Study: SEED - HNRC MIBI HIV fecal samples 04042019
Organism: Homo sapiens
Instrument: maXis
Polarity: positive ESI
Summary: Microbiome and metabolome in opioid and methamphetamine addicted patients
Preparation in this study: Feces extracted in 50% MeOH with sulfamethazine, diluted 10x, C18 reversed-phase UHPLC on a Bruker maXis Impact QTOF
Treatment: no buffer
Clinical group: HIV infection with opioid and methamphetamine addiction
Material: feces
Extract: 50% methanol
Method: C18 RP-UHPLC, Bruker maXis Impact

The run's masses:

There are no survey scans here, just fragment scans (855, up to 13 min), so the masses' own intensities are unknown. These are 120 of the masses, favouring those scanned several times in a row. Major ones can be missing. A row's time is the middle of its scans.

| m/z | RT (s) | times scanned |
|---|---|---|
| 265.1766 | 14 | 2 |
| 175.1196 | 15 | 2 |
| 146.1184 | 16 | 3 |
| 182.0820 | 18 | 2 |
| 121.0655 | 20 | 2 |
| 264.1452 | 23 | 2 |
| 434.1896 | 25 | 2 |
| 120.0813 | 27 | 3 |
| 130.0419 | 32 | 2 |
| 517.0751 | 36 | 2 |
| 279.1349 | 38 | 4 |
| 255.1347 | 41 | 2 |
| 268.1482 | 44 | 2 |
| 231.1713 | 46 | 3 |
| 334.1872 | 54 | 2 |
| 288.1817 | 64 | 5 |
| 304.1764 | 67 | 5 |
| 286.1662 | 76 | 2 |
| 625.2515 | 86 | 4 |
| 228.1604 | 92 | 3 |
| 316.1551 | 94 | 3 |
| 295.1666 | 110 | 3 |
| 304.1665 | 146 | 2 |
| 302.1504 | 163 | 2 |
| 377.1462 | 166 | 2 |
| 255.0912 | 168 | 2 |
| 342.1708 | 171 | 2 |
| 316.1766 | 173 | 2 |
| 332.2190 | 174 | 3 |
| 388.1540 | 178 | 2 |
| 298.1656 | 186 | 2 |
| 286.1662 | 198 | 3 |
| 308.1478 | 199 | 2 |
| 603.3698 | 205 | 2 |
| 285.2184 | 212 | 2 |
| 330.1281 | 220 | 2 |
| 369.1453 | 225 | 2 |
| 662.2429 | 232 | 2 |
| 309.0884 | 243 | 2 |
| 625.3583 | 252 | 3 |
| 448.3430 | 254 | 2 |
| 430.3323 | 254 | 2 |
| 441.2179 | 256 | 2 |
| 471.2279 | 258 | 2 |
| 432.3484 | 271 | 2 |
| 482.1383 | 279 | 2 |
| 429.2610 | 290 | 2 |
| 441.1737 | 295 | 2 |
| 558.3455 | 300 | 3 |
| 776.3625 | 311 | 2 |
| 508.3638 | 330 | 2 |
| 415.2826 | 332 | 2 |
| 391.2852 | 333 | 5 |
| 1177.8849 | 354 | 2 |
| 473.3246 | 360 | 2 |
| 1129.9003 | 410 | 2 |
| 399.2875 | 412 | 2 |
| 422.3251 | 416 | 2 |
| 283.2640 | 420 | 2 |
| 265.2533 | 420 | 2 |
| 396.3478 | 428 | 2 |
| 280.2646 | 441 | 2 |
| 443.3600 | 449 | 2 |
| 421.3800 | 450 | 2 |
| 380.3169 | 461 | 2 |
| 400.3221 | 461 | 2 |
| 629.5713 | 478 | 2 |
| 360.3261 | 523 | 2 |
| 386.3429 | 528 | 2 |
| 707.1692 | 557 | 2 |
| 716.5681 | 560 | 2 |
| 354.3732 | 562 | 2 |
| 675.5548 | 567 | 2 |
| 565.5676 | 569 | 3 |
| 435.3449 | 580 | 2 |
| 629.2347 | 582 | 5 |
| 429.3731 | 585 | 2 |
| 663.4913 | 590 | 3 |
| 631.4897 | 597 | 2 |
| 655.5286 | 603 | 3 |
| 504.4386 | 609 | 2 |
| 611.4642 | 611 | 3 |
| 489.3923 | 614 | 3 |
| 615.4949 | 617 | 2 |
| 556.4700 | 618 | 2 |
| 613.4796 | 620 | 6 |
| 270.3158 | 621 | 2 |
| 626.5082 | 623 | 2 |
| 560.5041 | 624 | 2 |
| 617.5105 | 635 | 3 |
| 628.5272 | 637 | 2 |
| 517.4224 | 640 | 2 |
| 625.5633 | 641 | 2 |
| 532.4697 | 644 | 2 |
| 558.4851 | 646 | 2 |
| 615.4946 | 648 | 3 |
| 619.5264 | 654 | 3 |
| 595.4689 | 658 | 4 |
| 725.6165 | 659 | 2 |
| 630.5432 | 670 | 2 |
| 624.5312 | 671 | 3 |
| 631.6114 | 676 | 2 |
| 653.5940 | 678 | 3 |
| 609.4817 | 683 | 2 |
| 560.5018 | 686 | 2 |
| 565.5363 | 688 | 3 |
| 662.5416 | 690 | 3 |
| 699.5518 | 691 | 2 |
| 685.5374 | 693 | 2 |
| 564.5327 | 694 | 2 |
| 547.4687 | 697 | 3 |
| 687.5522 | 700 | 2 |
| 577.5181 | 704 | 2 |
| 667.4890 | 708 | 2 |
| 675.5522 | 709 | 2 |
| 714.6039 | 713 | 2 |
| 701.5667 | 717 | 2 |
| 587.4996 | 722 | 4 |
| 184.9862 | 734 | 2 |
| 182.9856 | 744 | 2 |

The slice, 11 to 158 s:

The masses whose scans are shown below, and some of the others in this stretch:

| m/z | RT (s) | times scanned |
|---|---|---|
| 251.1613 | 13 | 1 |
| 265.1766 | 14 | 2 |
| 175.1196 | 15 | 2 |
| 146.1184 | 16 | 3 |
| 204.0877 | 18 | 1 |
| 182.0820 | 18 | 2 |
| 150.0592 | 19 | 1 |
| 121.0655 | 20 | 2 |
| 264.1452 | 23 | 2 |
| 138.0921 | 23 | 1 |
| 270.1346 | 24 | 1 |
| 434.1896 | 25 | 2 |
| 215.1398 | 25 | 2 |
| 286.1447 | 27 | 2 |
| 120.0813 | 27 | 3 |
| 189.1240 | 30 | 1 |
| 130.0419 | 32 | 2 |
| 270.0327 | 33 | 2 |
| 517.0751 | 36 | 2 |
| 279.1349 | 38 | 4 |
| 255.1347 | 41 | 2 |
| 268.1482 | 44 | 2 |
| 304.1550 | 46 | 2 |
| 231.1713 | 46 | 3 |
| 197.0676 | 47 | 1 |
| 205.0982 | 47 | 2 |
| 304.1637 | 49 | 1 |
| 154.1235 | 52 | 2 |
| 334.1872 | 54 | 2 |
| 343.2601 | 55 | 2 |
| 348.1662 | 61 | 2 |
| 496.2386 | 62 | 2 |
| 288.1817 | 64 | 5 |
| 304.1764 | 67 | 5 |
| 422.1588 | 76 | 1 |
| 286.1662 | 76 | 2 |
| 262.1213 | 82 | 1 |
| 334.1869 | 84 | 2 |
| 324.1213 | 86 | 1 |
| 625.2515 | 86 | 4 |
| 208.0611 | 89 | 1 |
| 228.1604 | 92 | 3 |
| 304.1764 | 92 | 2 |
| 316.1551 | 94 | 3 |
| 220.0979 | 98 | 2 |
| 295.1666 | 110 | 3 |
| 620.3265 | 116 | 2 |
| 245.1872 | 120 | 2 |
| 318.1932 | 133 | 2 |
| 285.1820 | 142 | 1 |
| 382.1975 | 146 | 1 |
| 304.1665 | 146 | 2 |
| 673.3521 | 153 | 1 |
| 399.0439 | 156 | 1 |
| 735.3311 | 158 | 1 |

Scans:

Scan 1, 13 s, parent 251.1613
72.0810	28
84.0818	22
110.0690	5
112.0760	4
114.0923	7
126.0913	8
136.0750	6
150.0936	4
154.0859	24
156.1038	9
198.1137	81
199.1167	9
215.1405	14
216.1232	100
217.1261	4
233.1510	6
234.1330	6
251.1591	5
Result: Likely formula C10H22N2O5 ([M+H]+, ion C10H23N2O5+). Likely class: Organooxygen compounds.
Peaks:
  72.0810 C4H10N+
  84.0818 C5H10N+
  114.0923 C6H12NO+
  126.0913 C7H12NO+
  154.0859 C8H12NO2+
  198.1137 C10H16NO3+ loss of 2 H2O + NH3
  215.1405 C10H19N2O3+ loss of 2 H2O
  216.1232 C10H18NO4+ loss of H2O + NH3
  233.1510 C10H21N2O4+ loss of H2O
  251.1591 C10H23N2O5+ (precursor)
Candidates for C10H22N2O5 [M+H]+, with the chance of each:
  NCCCCNCC(=O)C(O)C(O)C(O)CO (in silico) (10%)
  NCCCCNCC1(O)OCC(O)C(O)C1O (in silico) (6%)
  NCCCCNC(C=O)C(O)C(O)C(O)CO (in silico) (4%)
  none of these (80%)

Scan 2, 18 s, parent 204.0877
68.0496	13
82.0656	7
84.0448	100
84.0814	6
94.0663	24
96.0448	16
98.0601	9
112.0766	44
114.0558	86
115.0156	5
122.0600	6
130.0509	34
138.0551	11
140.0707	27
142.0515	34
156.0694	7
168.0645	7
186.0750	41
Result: The ion is C8H14NO5+. Likely class: Carboxylic acids and derivatives.
Peaks:
  68.0496 C4H6N+
  82.0656 C5H8N+
  84.0448 C4H6NO+
  84.0814 C5H10N+
  94.0663 C6H8N+
  96.0448 C5H6NO+
  98.0601 C5H8NO+
  112.0766 C6H10NO+ loss of C2H4O4
  114.0558 C5H8NO2+ loss of C3H6O3
  122.0600 C7H8NO+
  130.0509 C5H8NO3+ loss of C3H6O2
  138.0551 C7H8NO2+
  140.0707 C7H10NO2+ loss of CH2O2 + H2O

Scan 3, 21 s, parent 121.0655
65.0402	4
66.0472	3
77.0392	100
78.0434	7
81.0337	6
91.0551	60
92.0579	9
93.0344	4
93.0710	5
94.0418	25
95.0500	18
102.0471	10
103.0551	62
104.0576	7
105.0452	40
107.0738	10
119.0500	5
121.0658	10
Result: The ion is C8H9O+.
Peaks:
  77.0392 C6H5+ loss of C2H4O
  81.0337 C5H5O+ loss of C3H4
  91.0551 C7H7+ loss of CH2O
  93.0710 C7H9+ loss of CO
  94.0418 C6H6O+•
  95.0500 C6H7O+ loss of C2H2
  103.0551 C8H7+ loss of H2O
  121.0658 C8H9O+ (precursor)

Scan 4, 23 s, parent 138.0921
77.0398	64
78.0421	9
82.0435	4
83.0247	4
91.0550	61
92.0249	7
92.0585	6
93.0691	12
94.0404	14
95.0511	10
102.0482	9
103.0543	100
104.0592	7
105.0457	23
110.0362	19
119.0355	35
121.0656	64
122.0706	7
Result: The ion is C8H12NO+. Another ion of the same compound would help confirm this.
Peaks:
  77.0398 C6H5+ loss of C2H7NO
  91.0550 C7H7+ loss of CH5NO
  103.0543 C8H7+ loss of H2O + NH3
  121.0656 C8H9O+ loss of NH3

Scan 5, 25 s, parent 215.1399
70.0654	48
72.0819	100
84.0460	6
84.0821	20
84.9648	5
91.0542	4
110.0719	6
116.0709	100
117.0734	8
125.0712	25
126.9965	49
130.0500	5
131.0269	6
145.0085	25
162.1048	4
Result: Likely formula C10H18N2O3 ([M+H]+, ion C10H19N2O3+). Likely class: Carboxylic acids and derivatives.
Peaks:
  70.0654 C4H8N+
  72.0819 C4H10N+
  84.0821 C5H10N+
  91.0542 C7H7+
  116.0709 C5H10NO2+ loss of C5H9NO
  125.0712 C6H9N2O+ loss of C4H10O2
  130.0500 C5H8NO3+ loss of C5H11N

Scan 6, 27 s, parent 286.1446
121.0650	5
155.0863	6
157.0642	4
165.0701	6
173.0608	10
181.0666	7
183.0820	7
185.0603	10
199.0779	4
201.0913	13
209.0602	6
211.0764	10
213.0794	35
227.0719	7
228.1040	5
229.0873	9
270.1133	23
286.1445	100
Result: Likely formula C17H19NO3 ([M+H]+, ion C17H20NO3+).
Peaks:
  121.0650 C8H9O+
  155.0863 C12H11+
  165.0701 C13H9+
  173.0608 C11H9O2+
  181.0666 C13H9O+
  183.0820 C13H11O+
  185.0603 C12H9O2+
  201.0913 C13H13O2+ loss of C4H7NO
  209.0602 C14H9O2+
  211.0764 C14H11O2+ loss of C3H9NO
  213.0794 C13H11NO2+•
  227.0719 C14H11O3+ loss of C3H9N
  228.1040 C14H14NO2+ loss of C3H6O
  229.0873 C14H13O3+ loss of C3H7N
  270.1133 C16H16NO3+ loss of CH4
  286.1445 C17H20NO3+ (precursor)
Candidates for C17H19NO3 [M+H]+, with the chance of each:
  CC1C2C=CC(O)C3Oc4c(O)ccc5c4C23CC5N1C (10%)
  CN1CCC2Cc3ccc(O)c4c3C13C2C=CC(O)C3O4 (4%)
  CN1CCC23CC(O)C=CC2C1Cc1c3cc(O)c2c1O2 (4%)
  none of these (82%)

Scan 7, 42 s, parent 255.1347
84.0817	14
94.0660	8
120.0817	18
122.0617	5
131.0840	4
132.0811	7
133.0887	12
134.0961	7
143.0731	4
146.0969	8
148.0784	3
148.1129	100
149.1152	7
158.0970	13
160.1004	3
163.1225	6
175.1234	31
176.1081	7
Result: Likely formula C12H18N2O4 ([M+H]+, ion C12H19N2O4+).
Peaks:
  84.0817 C5H10N+
  94.0660 C6H8N+
  120.0817 C8H10N+
  132.0811 C9H10N+
  133.0887 C9H11N+•
  134.0961 C9H12N+
  146.0969 C10H12N+
  148.1129 C10H14N+
  158.0970 C11H12N+
  175.1234 C11H15N2+ loss of CH4O4
  176.1081 C11H14NO+ loss of CH5NO3

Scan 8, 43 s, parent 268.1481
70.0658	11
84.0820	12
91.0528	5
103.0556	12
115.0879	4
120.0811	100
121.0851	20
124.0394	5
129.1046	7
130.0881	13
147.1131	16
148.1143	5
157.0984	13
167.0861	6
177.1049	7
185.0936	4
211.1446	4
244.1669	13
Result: Small ions: 120.0811 C8H10N+, 103.0556 C8H7+, 84.0820 C5H10N+, 70.0658 C4H8N+. Often a marker: 120.0811 (phenylalanine immonium); isomers are possible. Formula: undetermined. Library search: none.

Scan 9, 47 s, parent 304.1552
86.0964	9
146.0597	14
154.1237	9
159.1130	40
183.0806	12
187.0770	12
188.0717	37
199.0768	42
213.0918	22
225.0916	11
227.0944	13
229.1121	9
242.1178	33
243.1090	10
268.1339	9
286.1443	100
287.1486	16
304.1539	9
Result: Likely formula C17H21NO4 ([M+H]+, ion C17H22NO4+).
Peaks:
  86.0964 C5H12N+
  146.0597 C9H8NO+
  154.1237 C9H16NO+
  183.0806 C13H11O+
  187.0770 C12H11O2+
  188.0717 C11H10NO2+
  199.0768 C13H11O2+
  213.0918 C14H13O2+ loss of C3H9NO2
  225.0916 C15H13O2+
  227.0944 C14H13NO2+•
  242.1178 C15H16NO2+ loss of C2H6O2
  268.1339 C17H18NO2+ loss of 2 H2O
  286.1443 C17H20NO3+ loss of H2O
  304.1539 C17H22NO4+ (precursor)
Candidates for C17H21NO4 [M+H]+, with the chance of each:
  nor-6-Oxycodol, COc1ccc2c3c1OC1C(O)CCC4(O)C(C2)NCCC314 (38%)
  Hydromorphinol, CN1CCC23c4c5ccc(O)c4OC2C(O)CCC3(O)C1C5 (11%)
  COc1ccc2c(c1O)C13CCNC(C2)C1(O)CCC(=O)C3 (7%)
  none of these (44%)

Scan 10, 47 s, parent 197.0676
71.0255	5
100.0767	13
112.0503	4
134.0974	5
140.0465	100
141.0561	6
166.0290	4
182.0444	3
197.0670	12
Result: [M+H]+, C7H8N4O3, Cn1c(=O)[nH]c2[nH]c(=O)n(C)c2c1=O, 1,7-dimethyluric acid [level 2].
Peaks:
  112.0503 C4H6N3O+ loss of C3H3NO2
  140.0465 C5H6N3O2+ loss of C2H3NO
  197.0670 C7H9N4O3+ (precursor)

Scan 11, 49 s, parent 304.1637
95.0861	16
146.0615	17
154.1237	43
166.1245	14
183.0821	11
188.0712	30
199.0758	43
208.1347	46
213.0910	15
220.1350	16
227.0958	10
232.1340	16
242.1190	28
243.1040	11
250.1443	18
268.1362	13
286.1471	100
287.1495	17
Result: Small ions: 154.1237 C9H16NO+, 95.0861 C7H11+. Formula: undetermined. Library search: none.

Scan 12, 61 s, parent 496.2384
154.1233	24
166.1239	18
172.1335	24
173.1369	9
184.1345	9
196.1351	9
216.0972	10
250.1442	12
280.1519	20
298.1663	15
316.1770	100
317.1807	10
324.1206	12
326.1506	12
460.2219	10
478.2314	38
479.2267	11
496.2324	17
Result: Likely formula C21H37NO12 ([M+H]+, ion C21H38NO12+).
Peaks:
  154.1233 C9H16NO+
  166.1239 C10H16NO+
  172.1335 C9H18NO2+
  184.1345 C10H18NO2+
  196.1351 C11H18NO2+
  250.1442 C14H20NO3+
  298.1663 C15H24NO5+
  316.1770 C15H26NO6+
  460.2219 C21H34NO10+ loss of 2 H2O
  478.2314 C21H36NO11+ loss of H2O

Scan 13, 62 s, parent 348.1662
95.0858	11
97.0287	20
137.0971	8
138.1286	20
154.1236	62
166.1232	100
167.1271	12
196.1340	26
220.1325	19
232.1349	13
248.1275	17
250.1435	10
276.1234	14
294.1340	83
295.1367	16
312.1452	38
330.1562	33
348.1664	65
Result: The ion is C15H26NO8+.
Peaks:
  95.0858 C7H11+
  97.0287 C5H5O2+
  137.0971 C9H13O+
  138.1286 C9H16N+
  154.1236 C9H16NO+
  166.1232 C10H16NO+
  196.1340 C11H18NO2+
  232.1349 C14H18NO2+
  250.1435 C14H20NO3+
  276.1234 C15H18NO4+
  294.1340 C15H20NO5+ loss of 3 H2O
  312.1452 C15H22NO6+ loss of 2 H2O
  330.1562 C15H24NO7+ loss of H2O
  348.1664 C15H26NO8+ (precursor)

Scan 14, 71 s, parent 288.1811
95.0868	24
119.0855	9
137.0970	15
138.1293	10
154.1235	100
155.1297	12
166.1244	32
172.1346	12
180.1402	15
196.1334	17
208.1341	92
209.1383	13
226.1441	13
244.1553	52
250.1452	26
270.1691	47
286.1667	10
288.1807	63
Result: Likely formula C14H25NO5 ([M+H]+, ion C14H26NO5+).
Peaks:
  95.0868 C7H11+
  119.0855 C9H11+
  137.0970 C9H13O+
  154.1235 C9H16NO+
  172.1346 C9H18NO2+
  196.1334 C11H18NO2+ loss of C3H8O3
  208.1341 C12H18NO2+
  226.1441 C12H20NO3+ loss of C2H6O2
  244.1553 C12H22NO4+ loss of C2H4O
  288.1807 C14H26NO5+ (precursor)

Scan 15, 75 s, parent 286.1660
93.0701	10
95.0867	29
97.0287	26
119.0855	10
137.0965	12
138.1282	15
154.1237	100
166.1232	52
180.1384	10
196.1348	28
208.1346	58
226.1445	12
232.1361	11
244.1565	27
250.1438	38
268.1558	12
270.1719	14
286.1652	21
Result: The ion is C14H24NO5+.
Peaks:
  93.0701 C7H9+
  95.0867 C7H11+
  97.0287 C5H5O2+
  119.0855 C9H11+
  137.0965 C9H13O+
  138.1282 C9H16N+
  154.1237 C9H16NO+
  166.1232 C10H16NO+
  180.1384 C11H18NO+
  196.1348 C11H18NO2+ loss of C3H6O3
  208.1346 C12H18NO2+ loss of C2H6O3
  226.1445 C12H20NO3+ loss of C2H4O2
  244.1565 C12H22NO4+ loss of C2H2O
  250.1438 C14H20NO3+ loss of 2 H2O
  268.1558 C14H22NO4+ loss of H2O
  286.1652 C14H24NO5+ (precursor)

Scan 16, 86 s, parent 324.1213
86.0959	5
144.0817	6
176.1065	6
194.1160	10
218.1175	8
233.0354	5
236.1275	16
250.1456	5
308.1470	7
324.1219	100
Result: Best ion formula, uncertain: C17H19NNaO4+.

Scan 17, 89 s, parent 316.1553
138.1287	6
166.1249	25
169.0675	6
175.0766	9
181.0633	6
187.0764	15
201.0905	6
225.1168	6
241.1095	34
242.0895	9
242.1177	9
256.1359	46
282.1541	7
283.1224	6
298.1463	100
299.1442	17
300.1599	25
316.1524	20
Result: [M+H]+ of C18H21NO4; best candidate, uncertain: oxycodone, COc1ccc2c3c1OC1C(=O)CCC4(O)C(C2)N(C)CCC314. Likely class: Phenanthrenes and derivatives.
Peaks:
  138.1287 C9H16N+
  175.0766 C11H11O2+
  187.0764 C12H11O2+
  241.1095 C15H15NO2+•
  242.1177 C15H16NO2+ loss of C3H6O2
  298.1463 C18H20NO3+ loss of H2O
  316.1524 C18H22NO4+ (precursor)
Candidates for C18H21NO4 [M+H]+, with the chance of each:
  oxycodone, COc1ccc2c3c1OC1C(=O)CCC4(O)C(C2)N(C)CCC314 (51%)
  COc1cc2c(c3c1O3)CC1N(C)CCC23CC(=O)CCC13O (15%)
  COc1ccc2c3c1OCC1C(=O)CCC4(O)C(C2)NCCC314 (4%)
  CC1CC(=O)C2Oc3c(O)ccc4c3C23CCN(C)C(C4)C13O (4%)
  none of these (26%)

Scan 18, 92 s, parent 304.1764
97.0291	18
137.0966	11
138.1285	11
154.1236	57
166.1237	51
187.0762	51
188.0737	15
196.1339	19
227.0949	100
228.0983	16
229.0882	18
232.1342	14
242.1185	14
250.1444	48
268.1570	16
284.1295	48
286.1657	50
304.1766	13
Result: Likely formula C14H25NO6 ([M+H]+, ion C14H26NO6+).
Peaks:
  97.0291 C5H5O2+
  137.0966 C9H13O+
  138.1285 C9H16N+
  154.1236 C9H16NO+
  166.1237 C10H16NO+
  187.0762 C12H11O2+
  196.1339 C11H18NO2+
  232.1342 C14H18NO2+
  250.1444 C14H20NO3+ loss of 3 H2O
  268.1570 C14H22NO4+ loss of 2 H2O
  286.1657 C14H24NO5+ loss of H2O
  304.1766 C14H26NO6+ (precursor)
Candidates for C14H25NO6 [M+H]+, with the chance of each:
  CC(C)CC1CC(=O)N(CC2(O)OCC(O)C(O)C2O)C1 (26%)
  CC(C)CC1CCN(CC2(O)OCC(O)C(O)C2O)C1=O (8%)
  CCCCC1CCN(CC2(O)OCC(O)C(O)C2O)C1=O (6%)
  CC(C)CC1CC(=O)N(CC2(O)OC(CO)C(O)C2O)C1 (in silico) (3%)
  none of these (57%)

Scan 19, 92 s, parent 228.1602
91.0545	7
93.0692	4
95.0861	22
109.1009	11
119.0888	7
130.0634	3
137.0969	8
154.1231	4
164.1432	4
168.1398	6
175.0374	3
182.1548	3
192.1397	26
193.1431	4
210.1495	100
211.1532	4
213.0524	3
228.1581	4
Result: Likely formula C12H21NO3 ([M+H]+, ion C12H22NO3+).
Peaks:
  91.0545 C7H7+
  95.0861 C7H11+
  109.1009 C8H13+
  137.0969 C9H13O+ loss of C3H9NO2
  154.1231 C9H16NO+ loss of C3H6O2
  168.1398 C10H18NO+ loss of C2H4O2
  192.1397 C12H18NO+ loss of 2 H2O
  210.1495 C12H20NO2+ loss of H2O
  228.1581 C12H22NO3+ (precursor)

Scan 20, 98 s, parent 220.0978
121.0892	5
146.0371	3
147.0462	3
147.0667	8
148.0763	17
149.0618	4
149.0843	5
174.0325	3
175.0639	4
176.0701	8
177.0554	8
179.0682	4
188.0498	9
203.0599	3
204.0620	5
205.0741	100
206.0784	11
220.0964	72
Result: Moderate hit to Cotarninium, COc1c2c(cc3c1OCO3)CC[N+](C)=C2; C12H14NO3 as [M]+. The formula is firmer than the structure. (Organoheterocyclic compounds / Dihydroisoquinolines).
Peaks:
  148.0763 C9H10NO+ loss of C3H4O2
  177.0554 C10H9O3+ loss of C2H5N
  205.0741 C11H11NO3+•
  220.0964 C12H14NO3+ (precursor)

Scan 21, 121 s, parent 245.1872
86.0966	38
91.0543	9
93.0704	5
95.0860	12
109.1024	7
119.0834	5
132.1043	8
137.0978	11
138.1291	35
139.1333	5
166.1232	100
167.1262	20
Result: The ion is C12H25N2O3+. Likely class: Carboxylic acids and derivatives.
Peaks:
  86.0966 C5H12N+
  91.0543 C7H7+
  93.0704 C7H9+
  95.0860 C7H11+
  109.1024 C8H13+
  138.1291 C9H16N+
  166.1232 C10H16NO+

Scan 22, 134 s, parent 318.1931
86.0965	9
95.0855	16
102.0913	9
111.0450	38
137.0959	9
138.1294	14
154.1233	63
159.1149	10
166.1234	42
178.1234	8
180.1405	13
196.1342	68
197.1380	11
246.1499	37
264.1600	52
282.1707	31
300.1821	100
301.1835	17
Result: Likely formula C15H27NO6 ([M+H]+, ion C15H28NO6+).
Peaks:
  86.0965 C5H12N+
  95.0855 C7H11+
  102.0913 C5H12NO+
  111.0450 C6H7O2+
  137.0959 C9H13O+
  154.1233 C9H16NO+
  166.1234 C10H16NO+
  196.1342 C11H18NO2+
  246.1499 C15H20NO2+
  264.1600 C15H22NO3+ loss of 3 H2O
  282.1707 C15H24NO4+ loss of 2 H2O
  300.1821 C15H26NO5+ loss of H2O

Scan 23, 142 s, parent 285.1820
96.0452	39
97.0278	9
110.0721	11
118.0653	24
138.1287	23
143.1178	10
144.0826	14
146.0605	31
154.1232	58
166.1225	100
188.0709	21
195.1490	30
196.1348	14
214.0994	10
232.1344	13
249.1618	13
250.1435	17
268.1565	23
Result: Best ion formula, uncertain: C14H25N2O4+.
Peaks:
  96.0452 C5H6NO+
  118.0653 C8H8N+
  138.1287 C9H16N+
  143.1178 C7H15N2O+
  146.0605 C9H8NO+
  154.1232 C9H16NO+
  166.1225 C10H16NO+
  195.1490 C11H19N2O+ loss of C3H6O3
  196.1348 C11H18NO2+ loss of C3H7NO2
  232.1344 C14H18NO2+ loss of 2 H2O + NH3
  249.1618 C14H21N2O2+ loss of 2 H2O
  250.1435 C14H20NO3+ loss of H2O + NH3
  268.1565 C14H22NO4+ loss of NH3

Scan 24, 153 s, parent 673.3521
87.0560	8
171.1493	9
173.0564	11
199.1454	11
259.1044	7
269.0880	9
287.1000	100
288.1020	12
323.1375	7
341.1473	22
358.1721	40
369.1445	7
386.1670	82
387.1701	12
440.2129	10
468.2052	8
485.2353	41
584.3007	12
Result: Best ion formula, uncertain: C28H49N8O11+.
Peaks:
  87.0560 C3H7N2O+
  171.1493 C9H19N2O+
  173.0564 C6H9N2O4+
  199.1454 C10H19N2O2+
Candidates for C28H48N8O11 [M+H]+, with the chance of each:
  CC(NC(=O)C(NC(=O)C(NC(=O)C(NC(=O)C(CC(N)=O)NC(=O)CNC(=O)C(N)CC(=O)O)C(C)C)C(C)C)C(C)C)C(=O)O (in silico) (15%)
  none of these (85%)

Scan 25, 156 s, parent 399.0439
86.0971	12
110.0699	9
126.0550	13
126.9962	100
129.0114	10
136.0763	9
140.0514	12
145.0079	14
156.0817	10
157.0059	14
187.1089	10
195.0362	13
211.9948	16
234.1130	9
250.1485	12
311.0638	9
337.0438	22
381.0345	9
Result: Best ion formula, uncertain: C14H15N4O6S2+.
Peaks:
  126.0550 C6H8NO2+
  126.9962 C4H3N2OS+
  129.0114 C4H5N2OS+
  136.0763 C8H10NO+
  145.0079 C4H5N2O2S+
  156.0817 C11H10N+
  311.0638 C12H15N4O2S2+ loss of C2O4
  337.0438 C13H13N4O3S2+ loss of CH2O3
  381.0345 C14H13N4O5S2+ loss of H2O
Candidates for C14H11N3O6S2 [M+NH4]+, with the chance of each:
  5'-Carboxy meloxicam, CN1C(C(=O)Nc2ncc(C(=O)O)s2)=C(O)c2ccccc2S1(=O)=O (23%)
  none of these (77%)

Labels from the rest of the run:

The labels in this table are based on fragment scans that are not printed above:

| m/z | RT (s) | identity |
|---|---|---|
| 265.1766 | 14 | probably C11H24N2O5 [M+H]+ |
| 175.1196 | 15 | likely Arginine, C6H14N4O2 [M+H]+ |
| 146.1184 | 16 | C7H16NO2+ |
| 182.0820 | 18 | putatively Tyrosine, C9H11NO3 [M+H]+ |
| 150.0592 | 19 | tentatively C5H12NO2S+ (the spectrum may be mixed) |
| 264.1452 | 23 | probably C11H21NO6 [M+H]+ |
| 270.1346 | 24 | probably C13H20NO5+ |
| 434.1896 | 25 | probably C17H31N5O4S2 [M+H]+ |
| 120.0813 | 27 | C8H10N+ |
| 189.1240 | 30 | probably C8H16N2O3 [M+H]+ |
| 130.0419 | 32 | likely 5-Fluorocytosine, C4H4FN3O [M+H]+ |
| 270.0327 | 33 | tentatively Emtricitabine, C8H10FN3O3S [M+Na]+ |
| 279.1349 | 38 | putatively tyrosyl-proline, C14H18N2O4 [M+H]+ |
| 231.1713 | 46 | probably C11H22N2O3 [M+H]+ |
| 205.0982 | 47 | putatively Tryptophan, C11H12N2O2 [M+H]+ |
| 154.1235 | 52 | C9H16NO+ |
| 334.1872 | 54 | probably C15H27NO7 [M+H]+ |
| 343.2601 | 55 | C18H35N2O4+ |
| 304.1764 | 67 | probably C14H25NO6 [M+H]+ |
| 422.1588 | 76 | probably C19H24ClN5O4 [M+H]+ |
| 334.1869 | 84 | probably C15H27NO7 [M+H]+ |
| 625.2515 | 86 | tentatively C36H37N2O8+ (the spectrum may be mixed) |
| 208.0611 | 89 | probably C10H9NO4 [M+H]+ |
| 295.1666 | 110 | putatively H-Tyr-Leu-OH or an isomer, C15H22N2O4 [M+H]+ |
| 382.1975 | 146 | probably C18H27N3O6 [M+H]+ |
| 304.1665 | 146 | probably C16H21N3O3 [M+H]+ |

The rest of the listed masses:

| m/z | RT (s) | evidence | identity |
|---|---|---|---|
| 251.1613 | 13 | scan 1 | probably C10H22N2O5 [M+H]+ |
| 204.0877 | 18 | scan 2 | C8H14NO5+ |
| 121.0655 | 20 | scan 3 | C8H9O+ |
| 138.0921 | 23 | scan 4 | probably C8H12NO+ |
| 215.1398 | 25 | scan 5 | probably C10H18N2O3 [M+H]+ |
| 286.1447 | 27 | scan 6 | probably C17H19NO3 [M+H]+ |
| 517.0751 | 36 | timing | probably [2M+Na]+ of the molecule that gives 270.0327 (tentatively Emtricitabine) |
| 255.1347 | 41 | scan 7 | probably C12H18N2O4 [M+H]+ |
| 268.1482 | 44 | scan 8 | no label |
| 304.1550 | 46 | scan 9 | probably C17H21NO4 [M+H]+ |
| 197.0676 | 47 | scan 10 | putatively 1,7-dimethyluric acid, C7H8N4O3 [M+H]+ |
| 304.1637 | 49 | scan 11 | no label |
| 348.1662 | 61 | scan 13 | C15H26NO8+ |
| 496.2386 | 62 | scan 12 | probably C21H37NO12 [M+H]+ |
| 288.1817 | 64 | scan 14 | probably C14H25NO5 [M+H]+ |
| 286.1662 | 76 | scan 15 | C14H24NO5+ |
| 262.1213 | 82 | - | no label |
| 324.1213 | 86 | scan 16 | tentatively C17H19NNaO4+ |
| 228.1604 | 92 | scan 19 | probably C12H21NO3 [M+H]+ |
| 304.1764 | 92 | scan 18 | probably C14H25NO6 [M+H]+ |
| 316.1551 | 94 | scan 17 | tentatively oxycodone, C18H21NO4 [M+H]+ |
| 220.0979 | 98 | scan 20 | tentatively Cotarninium or an isomer, C12H14NO3 [M]+ |
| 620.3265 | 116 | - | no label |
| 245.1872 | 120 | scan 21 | C12H25N2O3+ |
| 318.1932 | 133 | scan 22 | probably C15H27NO6 [M+H]+ |
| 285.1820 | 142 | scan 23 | tentatively C14H25N2O4+ |
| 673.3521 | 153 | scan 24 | tentatively C28H49N8O11+ |
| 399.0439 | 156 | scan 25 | tentatively C14H15N4O6S2+ |
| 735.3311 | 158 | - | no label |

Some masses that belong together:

- At 33 s, 2 masses probably come from one molecule, tentatively Emtricitabine (C8H10FN3O3S): 270.0327 [M+Na]+ and 517.0751 [2M+Na]+.